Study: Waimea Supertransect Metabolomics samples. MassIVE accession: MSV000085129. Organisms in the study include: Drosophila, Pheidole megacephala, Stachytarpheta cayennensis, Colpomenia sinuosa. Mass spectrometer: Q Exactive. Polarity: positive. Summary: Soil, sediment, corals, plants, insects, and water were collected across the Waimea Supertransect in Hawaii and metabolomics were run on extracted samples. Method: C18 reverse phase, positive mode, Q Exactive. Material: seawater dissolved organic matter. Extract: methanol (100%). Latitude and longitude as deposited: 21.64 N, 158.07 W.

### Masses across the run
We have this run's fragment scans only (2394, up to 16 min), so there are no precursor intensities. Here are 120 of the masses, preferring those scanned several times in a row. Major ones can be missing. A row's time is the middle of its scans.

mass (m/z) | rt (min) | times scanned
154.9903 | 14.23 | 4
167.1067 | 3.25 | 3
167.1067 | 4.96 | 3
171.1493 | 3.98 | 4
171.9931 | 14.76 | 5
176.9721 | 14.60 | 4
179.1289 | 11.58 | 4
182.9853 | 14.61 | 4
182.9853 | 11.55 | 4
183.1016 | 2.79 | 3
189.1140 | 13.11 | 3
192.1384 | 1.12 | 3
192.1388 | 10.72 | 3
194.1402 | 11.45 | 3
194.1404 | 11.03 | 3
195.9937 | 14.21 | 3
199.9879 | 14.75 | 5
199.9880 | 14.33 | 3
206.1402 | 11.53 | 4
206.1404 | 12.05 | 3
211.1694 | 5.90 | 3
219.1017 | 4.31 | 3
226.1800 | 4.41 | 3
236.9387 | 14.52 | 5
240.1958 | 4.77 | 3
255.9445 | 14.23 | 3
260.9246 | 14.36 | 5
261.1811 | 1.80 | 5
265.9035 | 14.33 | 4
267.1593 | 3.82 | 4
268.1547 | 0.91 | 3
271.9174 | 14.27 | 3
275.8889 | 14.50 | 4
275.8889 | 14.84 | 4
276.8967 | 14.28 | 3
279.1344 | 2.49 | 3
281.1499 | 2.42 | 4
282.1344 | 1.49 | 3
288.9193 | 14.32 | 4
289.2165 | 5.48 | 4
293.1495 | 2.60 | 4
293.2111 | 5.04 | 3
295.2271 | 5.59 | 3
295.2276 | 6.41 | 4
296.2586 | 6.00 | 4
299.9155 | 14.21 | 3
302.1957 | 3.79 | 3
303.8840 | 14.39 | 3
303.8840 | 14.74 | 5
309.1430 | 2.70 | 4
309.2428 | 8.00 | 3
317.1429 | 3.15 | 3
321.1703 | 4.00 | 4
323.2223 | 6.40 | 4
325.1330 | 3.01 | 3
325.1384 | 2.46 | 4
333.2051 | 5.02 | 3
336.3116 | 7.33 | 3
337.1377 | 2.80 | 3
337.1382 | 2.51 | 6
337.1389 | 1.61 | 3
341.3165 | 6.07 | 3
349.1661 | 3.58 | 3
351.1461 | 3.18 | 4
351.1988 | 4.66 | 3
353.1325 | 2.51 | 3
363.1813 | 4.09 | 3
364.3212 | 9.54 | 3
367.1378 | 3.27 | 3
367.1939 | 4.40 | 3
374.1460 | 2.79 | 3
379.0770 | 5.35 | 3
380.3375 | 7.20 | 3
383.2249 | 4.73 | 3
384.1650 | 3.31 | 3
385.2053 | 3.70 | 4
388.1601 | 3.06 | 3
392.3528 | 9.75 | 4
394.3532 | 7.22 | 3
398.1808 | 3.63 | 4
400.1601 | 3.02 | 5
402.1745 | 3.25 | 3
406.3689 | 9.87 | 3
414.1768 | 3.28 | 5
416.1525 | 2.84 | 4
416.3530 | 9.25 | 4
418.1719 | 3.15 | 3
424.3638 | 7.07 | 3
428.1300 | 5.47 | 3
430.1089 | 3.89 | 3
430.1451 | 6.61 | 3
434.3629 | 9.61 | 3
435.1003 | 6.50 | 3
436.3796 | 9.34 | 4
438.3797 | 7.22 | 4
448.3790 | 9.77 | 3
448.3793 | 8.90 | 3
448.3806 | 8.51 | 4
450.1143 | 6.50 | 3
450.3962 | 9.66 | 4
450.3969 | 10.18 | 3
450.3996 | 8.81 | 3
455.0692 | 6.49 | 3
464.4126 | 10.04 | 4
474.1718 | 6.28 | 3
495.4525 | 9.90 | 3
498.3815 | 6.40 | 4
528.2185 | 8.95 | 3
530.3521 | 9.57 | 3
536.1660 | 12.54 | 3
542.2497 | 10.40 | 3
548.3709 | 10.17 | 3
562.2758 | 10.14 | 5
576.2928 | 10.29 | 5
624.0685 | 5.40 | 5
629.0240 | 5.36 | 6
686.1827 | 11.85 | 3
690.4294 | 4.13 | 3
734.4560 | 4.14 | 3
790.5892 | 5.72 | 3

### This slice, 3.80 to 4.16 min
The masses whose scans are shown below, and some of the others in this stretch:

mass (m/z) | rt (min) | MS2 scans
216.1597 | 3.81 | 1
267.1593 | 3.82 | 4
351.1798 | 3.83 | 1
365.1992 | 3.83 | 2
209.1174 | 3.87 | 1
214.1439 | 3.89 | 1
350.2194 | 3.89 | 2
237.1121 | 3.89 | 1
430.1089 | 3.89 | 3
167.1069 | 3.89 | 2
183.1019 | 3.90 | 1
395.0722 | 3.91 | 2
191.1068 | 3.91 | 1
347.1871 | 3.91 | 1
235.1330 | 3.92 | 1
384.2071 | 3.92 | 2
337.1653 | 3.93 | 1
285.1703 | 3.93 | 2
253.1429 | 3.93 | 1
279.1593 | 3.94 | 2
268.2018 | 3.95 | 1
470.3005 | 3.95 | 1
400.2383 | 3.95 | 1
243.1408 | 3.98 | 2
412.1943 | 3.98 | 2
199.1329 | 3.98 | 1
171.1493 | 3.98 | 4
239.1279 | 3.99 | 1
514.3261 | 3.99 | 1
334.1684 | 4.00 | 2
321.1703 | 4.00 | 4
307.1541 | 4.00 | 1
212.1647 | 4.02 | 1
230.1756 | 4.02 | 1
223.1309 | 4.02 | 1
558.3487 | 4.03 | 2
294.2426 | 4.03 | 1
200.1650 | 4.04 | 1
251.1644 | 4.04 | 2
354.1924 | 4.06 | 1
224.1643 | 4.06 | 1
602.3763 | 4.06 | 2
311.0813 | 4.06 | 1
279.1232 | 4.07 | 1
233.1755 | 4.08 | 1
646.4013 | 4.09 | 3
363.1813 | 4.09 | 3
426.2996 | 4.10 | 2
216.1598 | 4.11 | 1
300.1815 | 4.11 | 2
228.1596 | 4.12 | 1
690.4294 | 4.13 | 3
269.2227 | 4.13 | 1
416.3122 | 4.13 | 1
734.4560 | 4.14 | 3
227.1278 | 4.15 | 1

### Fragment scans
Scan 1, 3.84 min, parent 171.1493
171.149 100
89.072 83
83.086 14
Ion C9H19N2O+, likely [M+H]+ of C9H18N2O; structure open. (p = 0.93).
Peaks: 171.149: precursor | 89.072: C3H9N2O+ (loss of C6H10) | 83.086: C6H11+ (loss of C3H8N2O)
Candidates for C9H18N2O [M+H]+, with the chance of each: 2-amino-N-cyclohexylpropanamide, CC(N)C(=O)NC1CCCCC1 (0.07) | 2-(methylamino)-N-(1-methylcyclopentyl)acetamide, CNCC(=O)NC1(C)CCCC1 (0.04) | 1-Cyclohexyl-3-ethylurea, CCNC(=O)NC1CCCCC1 (0.04) | none of these (0.85)

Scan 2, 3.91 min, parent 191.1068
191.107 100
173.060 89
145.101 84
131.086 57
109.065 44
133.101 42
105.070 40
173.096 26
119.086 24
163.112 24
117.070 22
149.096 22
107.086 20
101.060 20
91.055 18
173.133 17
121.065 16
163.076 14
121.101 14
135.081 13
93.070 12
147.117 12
Ion formula C12H15O2+; adduct and structure open. (p = 1.00).
Peaks: 191.107: precursor | 173.096: C12H13O+ (loss of H2O) | 163.112: C11H15O+ (loss of CO) | 163.076: C10H11O2+ (loss of C2H4) | 149.096: C10H13O+ (loss of C2H2O) | 147.117: C11H15+ (loss of CO2) | 145.101: C11H13+ (loss of CH2O2) | 135.081: C9H11O+ (loss of C3H4O) | 133.101: C10H13+ (loss of C2H2O2) | 131.086: C10H11+ (loss of C2H4O2) | 121.101: C9H13+ (loss of C3H2O2) | 121.065: C8H9O+ (loss of C4H6O) | 119.086: C9H11+ (loss of C3H4O2) | 117.070: C9H9+ (loss of C3H6O2) | 109.065: C7H9O+ (loss of C5H6O) | 107.086: C8H11+ (loss of C4H4O2) | 105.070: C8H9+ (loss of C4H6O2) | 101.060: C5H9O2+ (loss of C7H6) | 93.070: C7H9+ (loss of C5H6O2) | 91.055: C7H7+

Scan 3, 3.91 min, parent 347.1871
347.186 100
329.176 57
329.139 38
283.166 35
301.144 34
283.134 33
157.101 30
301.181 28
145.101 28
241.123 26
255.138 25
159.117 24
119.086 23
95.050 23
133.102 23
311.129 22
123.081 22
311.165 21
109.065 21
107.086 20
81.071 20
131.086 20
Ion formula C20H27O5+; adduct and structure open. (p = 1.00).
Peaks: 347.186: precursor | 329.176: C20H25O4+ (loss of H2O) | 311.165: C20H23O3+ (loss of 2 H2O) | 301.181: C19H25O3+ (loss of CH2O2) | 301.144: C18H21O4+ (loss of C2H6O) | 283.134: C18H19O3+ | 255.138: C17H19O2+ (loss of C3H8O3) | 241.123: C16H17O2+ | 159.117: C12H15+ | 157.101: C12H13+ | 145.101: C11H13+ | 133.102: C10H13+ | 131.086: C10H11+ | 123.081: C8H11O+ | 119.086: C9H11+ | 109.065: C7H9O+ | 107.086: C8H11+ | 95.050: C6H7O+ | 81.071: C6H9+

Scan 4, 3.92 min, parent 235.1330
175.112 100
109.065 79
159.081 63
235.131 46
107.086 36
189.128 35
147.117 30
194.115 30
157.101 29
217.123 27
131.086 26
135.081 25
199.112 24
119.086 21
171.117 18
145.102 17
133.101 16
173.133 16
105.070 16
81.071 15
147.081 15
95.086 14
Ion formula C14H19O3+; adduct and structure open. (p = 1.00).
Peaks: 235.131: precursor | 217.123: C14H17O2+ (loss of H2O) | 199.112: C14H15O+ (loss of 2 H2O) | 189.128: C13H17O+ (loss of CH2O2) | 175.112: C12H15O+ (loss of C2H4O2) | 173.133: C13H17+ (loss of CH2O3) | 171.117: C13H15+ (loss of CH2O2 + H2O) | 159.081: C11H11O+ (loss of C3H8O2) | 157.101: C12H13+ (loss of C2H6O3) | 147.117: C11H15+ (loss of C3H4O3) | 147.081: C10H11O+ (loss of C4H8O2) | 145.102: C11H13+ (loss of C3H6O3) | 135.081: C9H11O+ | 133.101: C10H13+ | 131.086: C10H11+ | 119.086: C9H11+ | 109.065: C7H9O+ | 107.086: C8H11+ | 105.070: C8H9+ | 95.086: C7H11+ | 81.071: C6H9+

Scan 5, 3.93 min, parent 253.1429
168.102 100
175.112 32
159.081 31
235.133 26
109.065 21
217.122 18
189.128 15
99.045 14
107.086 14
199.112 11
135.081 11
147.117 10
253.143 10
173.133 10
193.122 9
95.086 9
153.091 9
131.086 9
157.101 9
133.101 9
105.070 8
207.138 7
Ion formula C14H21O4+; adduct and structure open. (p = 1.00).
Peaks: 253.143: precursor | 235.133: C14H19O3+ (loss of H2O) | 217.122: C14H17O2+ (loss of 2 H2O) | 207.138: C13H19O2+ (loss of CH2O2) | 199.112: C14H15O+ (loss of 3 H2O) | 193.122: C12H17O2+ (loss of C2H4O2) | 189.128: C13H17O+ (loss of CH2O2 + H2O) | 175.112: C12H15O+ (loss of C2H6O3) | 173.133: C13H17+ (loss of CH4O4) | 159.081: C11H11O+ | 157.101: C12H13+ | 153.091: C9H13O2+ | 147.117: C11H15+ | 135.081: C9H11O+ | 133.101: C10H13+ | 131.086: C10H11+ | 109.065: C7H9O+ | 107.086: C8H11+ | 105.070: C8H9+ | 99.045: C5H7O2+ | 95.086: C7H11+

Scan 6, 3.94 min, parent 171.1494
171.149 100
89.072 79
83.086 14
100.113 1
Ion C9H19N2O+, likely [M+H]+ of C9H18N2O; structure open. (p = 0.94).
Peaks: 171.149: precursor | 89.072: C3H9N2O+ (loss of C6H10) | 83.086: C6H11+ (loss of C3H8N2O)
Candidates for C9H18N2O [M+H]+, with the chance of each: 2-amino-N-cyclohexylpropanamide, CC(N)C(=O)NC1CCCCC1 (0.07) | 2-(methylamino)-N-(1-methylcyclopentyl)acetamide, CNCC(=O)NC1(C)CCCC1 (0.04) | 1-Cyclohexyl-3-ethylurea, CCNC(=O)NC1CCCCC1 (0.04) | none of these (0.85)

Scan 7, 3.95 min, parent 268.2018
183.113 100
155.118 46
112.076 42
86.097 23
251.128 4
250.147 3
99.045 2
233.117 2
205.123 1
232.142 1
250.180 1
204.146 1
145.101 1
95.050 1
Ion C14H26N3O2+, likely [M+H]+ of C14H25N3O2; structure open. (p = 0.96).
Peaks: 183.113: C9H15N2O2+ (loss of C5H11N) | 155.118: C8H15N2O+ | 112.076: C6H10NO+ | 86.097: C5H12N+
Candidates for C14H25N3O2 [M+H]+, with the chance of each: CC(NC(=O)N1CCCCC1)C(=O)N1CCCCC1 (0.32) | none of these (0.68)

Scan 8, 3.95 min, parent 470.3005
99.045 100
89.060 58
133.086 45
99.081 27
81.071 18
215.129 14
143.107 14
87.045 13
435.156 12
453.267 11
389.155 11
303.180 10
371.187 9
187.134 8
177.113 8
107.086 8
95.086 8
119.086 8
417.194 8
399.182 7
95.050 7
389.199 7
By mass alone: 119.086 C9H11+, 107.086 C8H11+, 99.081 C6H11O+, 99.045 C5H7O2+, 95.086 C7H11+, 95.050 C6H7O+, 89.060 C4H9O2+, 87.045 C4H7O2+, 81.071 C6H9+. Commonly read as 89.060 (polyethylene glycol unit), though other structures fit.

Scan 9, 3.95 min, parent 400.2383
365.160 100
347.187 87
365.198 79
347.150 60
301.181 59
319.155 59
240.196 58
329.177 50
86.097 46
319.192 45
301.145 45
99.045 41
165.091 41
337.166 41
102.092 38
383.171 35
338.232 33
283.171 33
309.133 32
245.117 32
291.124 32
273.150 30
By mass alone: 102.092 C5H12NO+, 99.045 C5H7O2+, 86.097 C5H12N+. Commonly read as 86.097 (leucine or isoleucine immonium), though other structures fit.

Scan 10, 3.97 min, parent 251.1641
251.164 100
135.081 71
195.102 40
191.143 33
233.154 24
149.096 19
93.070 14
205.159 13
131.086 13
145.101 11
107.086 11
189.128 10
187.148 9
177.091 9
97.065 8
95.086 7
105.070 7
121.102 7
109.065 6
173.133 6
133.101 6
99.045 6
Ion C15H23O3+, likely [M+H]+ of C15H22O3; structure open. (p = 0.75).
Peaks: 251.164: precursor | 233.154: C15H21O2+ (loss of H2O) | 205.159: C14H21O+ (loss of CH2O2) | 195.102: C11H15O3+ (loss of C4H8) | 191.143: C13H19O+ (loss of C2H4O2) | 189.128: C13H17O+ (loss of C2H6O2) | 187.148: C14H19+ (loss of CH2O2 + H2O) | 177.091: C11H13O2+ (loss of C4H10O) | 173.133: C13H17+ (loss of C2H6O3) | 149.096: C10H13O+ | 145.101: C11H13+ | 135.081: C9H11O+ | 133.101: C10H13+ | 131.086: C10H11+ | 121.102: C9H13+ | 109.065: C7H9O+ | 107.086: C8H11+ | 105.070: C8H9+ | 99.045: C5H7O2+ | 97.065: C6H9O+ | 95.086: C7H11+ | 93.070: C7H9+

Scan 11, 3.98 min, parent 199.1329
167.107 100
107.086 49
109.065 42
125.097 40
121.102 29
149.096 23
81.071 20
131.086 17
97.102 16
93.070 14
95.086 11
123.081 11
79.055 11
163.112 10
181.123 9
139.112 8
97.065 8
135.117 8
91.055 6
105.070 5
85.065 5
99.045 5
Ion C11H19O3+, likely [M+H]+ of C11H18O3; structure open. (p = 0.82).
Peaks: 181.123: C11H17O2+ (loss of H2O) | 167.107: C10H15O2+ (loss of CH4O) | 163.112: C11H15O+ (loss of 2 H2O) | 149.096: C10H13O+ | 139.112: C9H15O+ (loss of C2H4O2) | 135.117: C10H15+ (loss of CH2O2 + H2O) | 131.086: C10H11+ | 125.097: C8H13O+ (loss of C3H6O2) | 123.081: C8H11O+ (loss of C3H8O2) | 121.102: C9H13+ (loss of C2H6O3) | 109.065: C7H9O+ (loss of C4H10O2) | 107.086: C8H11+ (loss of C3H8O3) | 105.070: C8H9+ | 99.045: C5H7O2+ | 97.102: C7H13+ | 97.065: C6H9O+ | 95.086: C7H11+ | 93.070: C7H9+ | 91.055: C7H7+ | 85.065: C5H9O+ | 81.071: C6H9+ | 79.055: C6H7+

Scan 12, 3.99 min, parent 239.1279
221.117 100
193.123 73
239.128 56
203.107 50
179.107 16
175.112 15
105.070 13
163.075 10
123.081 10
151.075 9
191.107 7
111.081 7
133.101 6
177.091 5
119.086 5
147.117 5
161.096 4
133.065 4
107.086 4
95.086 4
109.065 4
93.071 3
Ion C13H19O4+, likely [M+H]+ of C13H18O4; structure open. (p = 0.80).
Peaks: 239.128: precursor | 221.117: C13H17O3+ (loss of H2O) | 203.107: C13H15O2+ (loss of 2 H2O) | 193.123: C12H17O2+ (loss of CH2O2) | 191.107: C12H15O2+ (loss of CH4O2) | 179.107: C11H15O2+ (loss of C2H4O2) | 177.091: C11H13O2+ (loss of C2H6O2) | 175.112: C12H15O+ (loss of CH2O2 + H2O) | 163.075: C10H11O2+ (loss of C3H8O2) | 161.096: C11H13O+ (loss of C2H6O3) | 151.075: C9H11O2+ (loss of C4H8O2) | 147.117: C11H15+ (loss of C2H4O4) | 133.101: C10H13+ | 133.065: C9H9O+ | 123.081: C8H11O+ | 119.086: C9H11+ | 111.081: C7H11O+ | 105.070: C8H9+

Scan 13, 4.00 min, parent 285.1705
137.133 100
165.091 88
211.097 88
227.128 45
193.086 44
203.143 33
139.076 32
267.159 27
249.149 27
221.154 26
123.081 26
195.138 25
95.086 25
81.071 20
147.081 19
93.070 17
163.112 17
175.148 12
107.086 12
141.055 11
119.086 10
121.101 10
Ion C15H25O5+, likely [M+H]+ of C15H24O5; structure open. (p = 0.93).
Peaks: 267.159: C15H23O4+ (loss of H2O) | 249.149: C15H21O3+ (loss of 2 H2O) | 227.128: C12H19O4+ (loss of C3H6O) | 221.154: C14H21O2+ (loss of CH2O2 + H2O) | 211.097: C11H15O4+ (loss of C4H10O) | 203.143: C14H19O+ | 195.138: C12H19O2+ (loss of C3H6O3) | 175.148: C13H19+ | 165.091: C10H13O2+ | 163.112: C11H15O+ | 147.081: C10H11O+ | 141.055: C7H9O3+ | 139.076: C8H11O2+ | 137.133: C10H17+ | 123.081: C8H11O+ | 121.101: C9H13+ | 119.086: C9H11+ | 107.086: C8H11+ | 95.086: C7H11+ | 93.070: C7H9+ | 81.071: C6H9+

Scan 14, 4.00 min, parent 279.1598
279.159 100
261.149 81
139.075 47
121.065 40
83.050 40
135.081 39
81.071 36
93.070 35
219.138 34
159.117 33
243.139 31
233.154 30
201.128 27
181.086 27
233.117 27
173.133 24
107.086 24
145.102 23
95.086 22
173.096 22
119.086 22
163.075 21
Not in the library, but it fragments like parthenolide (C=C1C(=O)OC2C1CCC(C)=CCCC1(C)OC21) offset by +30.0106 = +CH2O. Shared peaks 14, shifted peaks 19. Ion C16H23O4+, neutral C16H22O4. The scaffold is a hypothesis.
Peaks: 279.159: precursor | 261.149: C16H21O3+ (loss of H2O) | 243.139: C16H19O2+ (loss of 2 H2O) | 233.154: C15H21O2+ (loss of CH2O2) | 233.117: C14H17O3+ (loss of C2H6O) | 219.138: C14H19O2+ (loss of C2H4O2) | 201.128: C14H17O+ (loss of C2H6O3) | 181.086: C10H13O3+ (loss of C6H10O) | 173.096: C12H13O+ | 163.075: C10H11O2+ | 159.117: C12H15+ | 145.102: C11H13+ | 139.075: C8H11O2+ | 135.081: C9H11O+ | 121.065: C8H9O+ | 119.086: C9H11+ | 107.086: C8H11+ | 95.086: C7H11+ | 93.070: C7H9+ | 81.071: C6H9+

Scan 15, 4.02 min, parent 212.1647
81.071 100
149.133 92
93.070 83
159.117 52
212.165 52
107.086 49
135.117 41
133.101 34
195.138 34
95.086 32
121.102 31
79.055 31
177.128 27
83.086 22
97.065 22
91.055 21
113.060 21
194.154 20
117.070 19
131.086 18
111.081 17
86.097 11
Ion formula C12H22NO2+; adduct and structure open. (p = 1.00).
Peaks: 212.165: precursor | 195.138: C12H19O2+ (loss of NH3) | 194.154: C12H20NO+ (loss of H2O) | 177.128: C12H17O+ (loss of H2O + NH3) | 159.117: C12H15+ (loss of 2 H2O + NH3) | 149.133: C11H17+ (loss of CH5NO2) | 135.117: C10H15+ (loss of C2H7NO2) | 133.101: C10H13+ | 131.086: C10H11+ | 121.102: C9H13+ (loss of C3H9NO2) | 117.070: C9H9+ | 113.060: C6H9O2+ (loss of C6H13N) | 111.081: C7H11O+ | 107.086: C8H11+ | 97.065: C6H9O+ | 95.086: C7H11+ | 93.070: C7H9+ | 91.055: C7H7+ | 86.097: C5H12N+ | 83.086: C6H11+ | 81.071: C6H9+ | 79.055: C6H7+

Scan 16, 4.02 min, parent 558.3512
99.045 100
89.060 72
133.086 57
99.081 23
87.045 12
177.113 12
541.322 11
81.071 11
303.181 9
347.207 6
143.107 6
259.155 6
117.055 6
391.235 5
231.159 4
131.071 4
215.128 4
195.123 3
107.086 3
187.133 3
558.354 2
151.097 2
Ion C25H52NO12+, likely [M+NH4]+ of C25H48O12; structure open. (p = 0.99).
Peaks: 558.354: precursor | 541.322: C25H49O12+ (loss of NH3) | 303.181: C15H27O6+ | 259.155: C13H23O5+ | 177.113: C8H17O4+ | 143.107: C8H15O2+ | 133.086: C6H13O3+ | 117.055: C5H9O3+ | 99.081: C6H11O+ | 99.045: C5H7O2+ | 89.060: C4H9O2+ | 87.045: C4H7O2+ | 81.071: C6H9+

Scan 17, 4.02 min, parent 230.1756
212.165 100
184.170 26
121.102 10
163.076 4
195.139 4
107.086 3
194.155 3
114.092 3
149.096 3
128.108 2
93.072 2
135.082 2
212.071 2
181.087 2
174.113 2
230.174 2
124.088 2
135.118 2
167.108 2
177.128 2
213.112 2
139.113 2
Ion C12H24NO3+, likely [M+H]+ of C12H23NO3; structure open. (p = 0.95). Likely class: Fatty Acyls.
Peaks: 230.174: precursor | 212.165: C12H22NO2+ (loss of H2O) | 184.170: C11H22NO+ (loss of CH2O2) | 121.102: C9H13+
Candidates for C12H23NO3 [M+H]+, with the chance of each: 10-(dimethylamino)-10-oxodecanoic acid, CN(C)C(=O)CCCCCCCCC(=O)O (in silico) (0.20) | none of these (0.80)

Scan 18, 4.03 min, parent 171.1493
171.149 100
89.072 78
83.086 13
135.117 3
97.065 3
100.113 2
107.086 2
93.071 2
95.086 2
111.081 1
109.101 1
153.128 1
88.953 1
Ion C9H19N2O+, likely [M+H]+ of C9H18N2O; structure open. (p = 0.92).
Peaks: 171.149: precursor | 89.072: C3H9N2O+ (loss of C6H10) | 83.086: C6H11+ (loss of C3H8N2O)
Candidates for C9H18N2O [M+H]+, with the chance of each: 2-amino-N-cyclohexylpropanamide, CC(N)C(=O)NC1CCCCC1 (0.06) | 2-(methylamino)-N-(1-methylcyclopentyl)acetamide, CNCC(=O)NC1(C)CCCC1 (0.04) | 1-Cyclohexyl-3-ethylurea, CCNC(=O)NC1CCCCC1 (0.04) | none of these (0.86)

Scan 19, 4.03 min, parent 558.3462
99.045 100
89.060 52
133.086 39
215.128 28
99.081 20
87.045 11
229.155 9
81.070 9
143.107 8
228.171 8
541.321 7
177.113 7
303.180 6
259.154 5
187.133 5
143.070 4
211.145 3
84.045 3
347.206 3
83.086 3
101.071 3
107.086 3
Ion C25H52NO12+, likely [M+NH4]+ of C25H48O12; structure open. (p = 0.96).
Peaks: 259.154: C13H23O5+ | 215.128: C11H19O4+ | 187.133: C10H19O3+ | 177.113: C8H17O4+ | 143.107: C8H15O2+ | 143.070: C7H11O3+ | 133.086: C6H13O3+ | 99.081: C6H11O+ | 99.045: C5H7O2+ | 89.060: C4H9O2+ | 87.045: C4H7O2+ | 81.070: C6H9+

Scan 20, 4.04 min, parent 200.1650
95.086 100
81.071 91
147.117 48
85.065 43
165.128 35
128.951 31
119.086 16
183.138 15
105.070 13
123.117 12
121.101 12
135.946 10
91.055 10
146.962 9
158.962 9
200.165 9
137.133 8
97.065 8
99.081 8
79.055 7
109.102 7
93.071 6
Ion formula C11H22NO2+; adduct and structure open. (p = 0.96).
Peaks: 200.165: precursor | 183.138: C11H19O2+ (loss of NH3) | 165.128: C11H17O+ (loss of H2O + NH3) | 147.117: C11H15+ (loss of 2 H2O + NH3) | 137.133: C10H17+ (loss of CH5NO2) | 123.117: C9H15+ (loss of C2H7NO2) | 121.101: C9H13+ | 119.086: C9H11+ | 109.102: C8H13+ (loss of C3H9NO2) | 105.070: C8H9+ | 99.081: C6H11O+ | 97.065: C6H9O+ | 95.086: C7H11+ | 93.071: C7H9+ | 91.055: C7H7+ | 85.065: C5H9O+ | 81.071: C6H9+ | 79.055: C6H7+

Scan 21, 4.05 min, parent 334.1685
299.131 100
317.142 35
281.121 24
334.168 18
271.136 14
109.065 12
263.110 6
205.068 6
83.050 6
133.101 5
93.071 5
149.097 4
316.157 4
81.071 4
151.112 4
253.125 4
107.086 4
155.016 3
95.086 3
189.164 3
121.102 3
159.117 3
Ion C15H28NO5S+, likely [M+NH4]+ of C15H24O5S; structure open. (p = 0.97).
Peaks: 334.168: precursor | 317.142: C15H25O5S+ (loss of NH3) | 299.131: C15H23O4S+ (loss of H2O + NH3) | 281.121: C15H21O3S+ (loss of 2 H2O + NH3) | 271.136: C14H23O3S+ (loss of CH5NO2) | 205.068: C12H13OS+ | 149.097: C10H13O+ | 133.101: C10H13+ | 109.065: C7H9O+ | 93.071: C7H9+ | 83.050: C5H7O+

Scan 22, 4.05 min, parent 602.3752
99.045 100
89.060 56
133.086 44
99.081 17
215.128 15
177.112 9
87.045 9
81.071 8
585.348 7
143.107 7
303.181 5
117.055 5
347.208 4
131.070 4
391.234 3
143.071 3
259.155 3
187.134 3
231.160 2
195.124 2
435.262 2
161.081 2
Ion C27H56NO13+, likely [M+NH4]+ of C27H52O13; structure open. (p = 1.00).
Peaks: 303.181: C15H27O6+ | 215.128: C11H19O4+ | 177.112: C8H17O4+ | 143.107: C8H15O2+ | 133.086: C6H13O3+ | 117.055: C5H9O3+ | 99.081: C6H11O+ | 99.045: C5H7O2+ | 89.060: C4H9O2+ | 87.045: C4H7O2+ | 81.071: C6H9+

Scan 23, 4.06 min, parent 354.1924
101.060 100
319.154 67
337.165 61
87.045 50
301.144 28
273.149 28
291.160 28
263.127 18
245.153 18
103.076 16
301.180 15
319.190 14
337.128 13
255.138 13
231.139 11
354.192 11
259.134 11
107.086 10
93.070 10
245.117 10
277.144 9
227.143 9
Ion C18H28NO6+, likely [M+NH4]+ of C18H24O6; structure open. (p = 0.91).
Peaks: 354.192: precursor | 337.165: C18H25O6+ (loss of NH3) | 319.154: C18H23O5+ (loss of H2O + NH3) | 301.144: C18H21O4+ (loss of 2 H2O + NH3) | 291.160: C17H23O4+ (loss of CH5NO2) | 277.144: C16H21O4+ (loss of C2H7NO2) | 273.149: C17H21O3+ | 259.134: C16H19O3+ | 255.138: C17H19O2+ | 231.139: C15H19O2+ | 107.086: C8H11+ | 103.076: C5H11O2+ | 101.060: C5H9O2+ | 93.070: C7H9+ | 87.045: C4H7O2+

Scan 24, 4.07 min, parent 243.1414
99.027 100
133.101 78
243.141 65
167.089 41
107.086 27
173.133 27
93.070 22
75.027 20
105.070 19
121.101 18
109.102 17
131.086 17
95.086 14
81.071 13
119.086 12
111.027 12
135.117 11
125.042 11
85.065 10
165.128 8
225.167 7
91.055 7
Ion formula C13H23O2S+; adduct and structure open. (p = 0.94).
Peaks: 243.141: precursor | 173.133: C13H17+ | 167.089: C10H15S+ (loss of C3H8O2) | 165.128: C11H17O+ (loss of C2H6OS) | 135.117: C10H15+ | 133.101: C10H13+ | 131.086: C10H11+ | 125.042: C7H9S+ | 121.101: C9H13+ | 119.086: C9H11+ | 111.027: C6H7S+ | 109.102: C8H13+ | 107.086: C8H11+ | 105.070: C8H9+ | 99.027: C5H7S+ | 95.086: C7H11+ | 93.070: C7H9+ | 91.055: C7H7+ | 85.065: C5H9O+ | 81.071: C6H9+ | 75.027: C3H7S+

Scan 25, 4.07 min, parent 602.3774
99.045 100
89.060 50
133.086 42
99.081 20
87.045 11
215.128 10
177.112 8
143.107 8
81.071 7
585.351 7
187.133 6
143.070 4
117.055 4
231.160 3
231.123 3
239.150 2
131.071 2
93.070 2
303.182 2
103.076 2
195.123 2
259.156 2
Ion C27H56NO13+, likely [M+NH4]+ of C27H52O13; structure open. (p = 0.99).
Peaks: 585.351: C27H53O13+ (loss of NH3) | 215.128: C11H19O4+ | 187.133: C10H19O3+ | 177.112: C8H17O4+ | 143.107: C8H15O2+ | 143.070: C7H11O3+ | 133.086: C6H13O3+ | 117.055: C5H9O3+ | 99.081: C6H11O+ | 99.045: C5H7O2+ | 89.060: C4H9O2+ | 87.045: C4H7O2+ | 81.071: C6H9+

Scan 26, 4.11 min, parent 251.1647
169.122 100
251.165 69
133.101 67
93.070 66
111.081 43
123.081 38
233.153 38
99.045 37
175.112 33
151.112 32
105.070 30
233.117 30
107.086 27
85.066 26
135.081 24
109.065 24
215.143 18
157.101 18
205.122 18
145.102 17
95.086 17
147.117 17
Ion formula C15H23O3+; adduct and structure open. (p = 1.00).
Peaks: 251.165: precursor | 215.143: C15H19O+ (loss of 2 H2O) | 205.122: C13H17O2+ (loss of C2H6O) | 175.112: C12H15O+ (loss of C3H8O2) | 169.122: C10H17O2+ (loss of C5H6O) | 157.101: C12H13+ | 151.112: C10H15O+ | 147.117: C11H15+ | 145.102: C11H13+ | 135.081: C9H11O+ | 133.101: C10H13+ | 123.081: C8H11O+ | 111.081: C7H11O+ | 109.065: C7H9O+ | 107.086: C8H11+ | 105.070: C8H9+ | 99.045: C5H7O2+ | 95.086: C7H11+ | 93.070: C7H9+ | 85.066: C5H9O+

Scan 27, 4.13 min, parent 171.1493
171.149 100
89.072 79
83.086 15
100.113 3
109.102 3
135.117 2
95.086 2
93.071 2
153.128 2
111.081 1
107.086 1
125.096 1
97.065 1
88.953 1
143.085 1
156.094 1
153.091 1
Ion C9H19N2O+, likely [M+H]+ of C9H18N2O; structure open. (p = 0.92).
Peaks: 171.149: precursor | 100.113: C6H14N+ (loss of C3H5NO) | 89.072: C3H9N2O+ (loss of C6H10) | 83.086: C6H11+ (loss of C3H8N2O)
Candidates for C9H18N2O [M+H]+, with the chance of each: 2-amino-N-cyclohexylpropanamide, CC(N)C(=O)NC1CCCCC1 (0.06) | 2-(methylamino)-N-(1-methylcyclopentyl)acetamide, CNCC(=O)NC1(C)CCCC1 (0.04) | 1-Cyclohexyl-3-ethylurea, CCNC(=O)NC1CCCCC1 (0.04) | none of these (0.86)

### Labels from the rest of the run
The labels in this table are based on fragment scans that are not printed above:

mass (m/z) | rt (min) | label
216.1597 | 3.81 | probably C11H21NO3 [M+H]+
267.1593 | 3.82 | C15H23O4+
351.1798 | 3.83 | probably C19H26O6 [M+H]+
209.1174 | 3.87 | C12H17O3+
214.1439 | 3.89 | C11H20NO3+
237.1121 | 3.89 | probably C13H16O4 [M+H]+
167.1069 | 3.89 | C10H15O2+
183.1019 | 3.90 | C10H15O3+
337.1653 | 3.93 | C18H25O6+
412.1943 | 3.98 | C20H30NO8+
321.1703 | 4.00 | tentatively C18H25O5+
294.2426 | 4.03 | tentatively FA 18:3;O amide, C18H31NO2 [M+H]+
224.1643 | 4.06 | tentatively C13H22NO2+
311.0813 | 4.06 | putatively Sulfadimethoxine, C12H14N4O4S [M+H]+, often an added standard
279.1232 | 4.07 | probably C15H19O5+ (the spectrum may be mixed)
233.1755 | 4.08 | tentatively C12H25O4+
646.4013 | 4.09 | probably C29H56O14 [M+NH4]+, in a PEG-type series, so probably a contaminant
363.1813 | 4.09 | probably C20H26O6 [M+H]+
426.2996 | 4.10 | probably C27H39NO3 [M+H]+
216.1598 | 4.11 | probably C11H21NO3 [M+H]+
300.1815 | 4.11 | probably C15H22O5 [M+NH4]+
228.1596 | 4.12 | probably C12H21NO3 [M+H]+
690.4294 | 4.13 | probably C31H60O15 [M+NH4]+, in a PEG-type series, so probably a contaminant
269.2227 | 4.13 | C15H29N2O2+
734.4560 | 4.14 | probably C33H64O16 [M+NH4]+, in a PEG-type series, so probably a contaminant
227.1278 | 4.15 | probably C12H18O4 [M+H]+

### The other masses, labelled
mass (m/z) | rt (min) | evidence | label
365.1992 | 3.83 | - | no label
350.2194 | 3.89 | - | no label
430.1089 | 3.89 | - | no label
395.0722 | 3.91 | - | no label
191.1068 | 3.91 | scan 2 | C12H15O2+
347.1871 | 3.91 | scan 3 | C20H27O5+
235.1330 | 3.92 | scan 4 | C14H19O3+
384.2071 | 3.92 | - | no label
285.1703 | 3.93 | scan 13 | probably C15H24O5 [M+H]+
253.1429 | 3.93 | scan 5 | C14H21O4+
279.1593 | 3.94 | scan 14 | C16H23O4+
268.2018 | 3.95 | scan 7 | probably C14H25N3O2 [M+H]+
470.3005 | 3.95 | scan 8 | no label
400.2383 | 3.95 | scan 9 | no label
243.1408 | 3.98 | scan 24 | C13H23O2S+
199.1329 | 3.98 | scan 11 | probably C11H18O3 [M+H]+
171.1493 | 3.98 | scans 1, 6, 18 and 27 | probably C9H18N2O [M+H]+
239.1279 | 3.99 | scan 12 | probably C13H18O4 [M+H]+
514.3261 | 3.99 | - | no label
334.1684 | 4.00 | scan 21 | probably C15H24O5S [M+NH4]+
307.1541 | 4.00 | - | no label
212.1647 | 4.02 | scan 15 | C12H22NO2+
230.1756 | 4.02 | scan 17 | probably C12H23NO3 [M+H]+
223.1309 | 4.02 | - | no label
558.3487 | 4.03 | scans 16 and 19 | probably C25H48O12 [M+NH4]+, in a PEG-type series, so probably a contaminant
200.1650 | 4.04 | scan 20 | C11H22NO2+
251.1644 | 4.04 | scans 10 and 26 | probably C15H22O3 [M+H]+
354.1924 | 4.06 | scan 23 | probably C18H24O6 [M+NH4]+
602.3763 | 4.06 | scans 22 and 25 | probably C27H52O13 [M+NH4]+, in a PEG-type series, so probably a contaminant
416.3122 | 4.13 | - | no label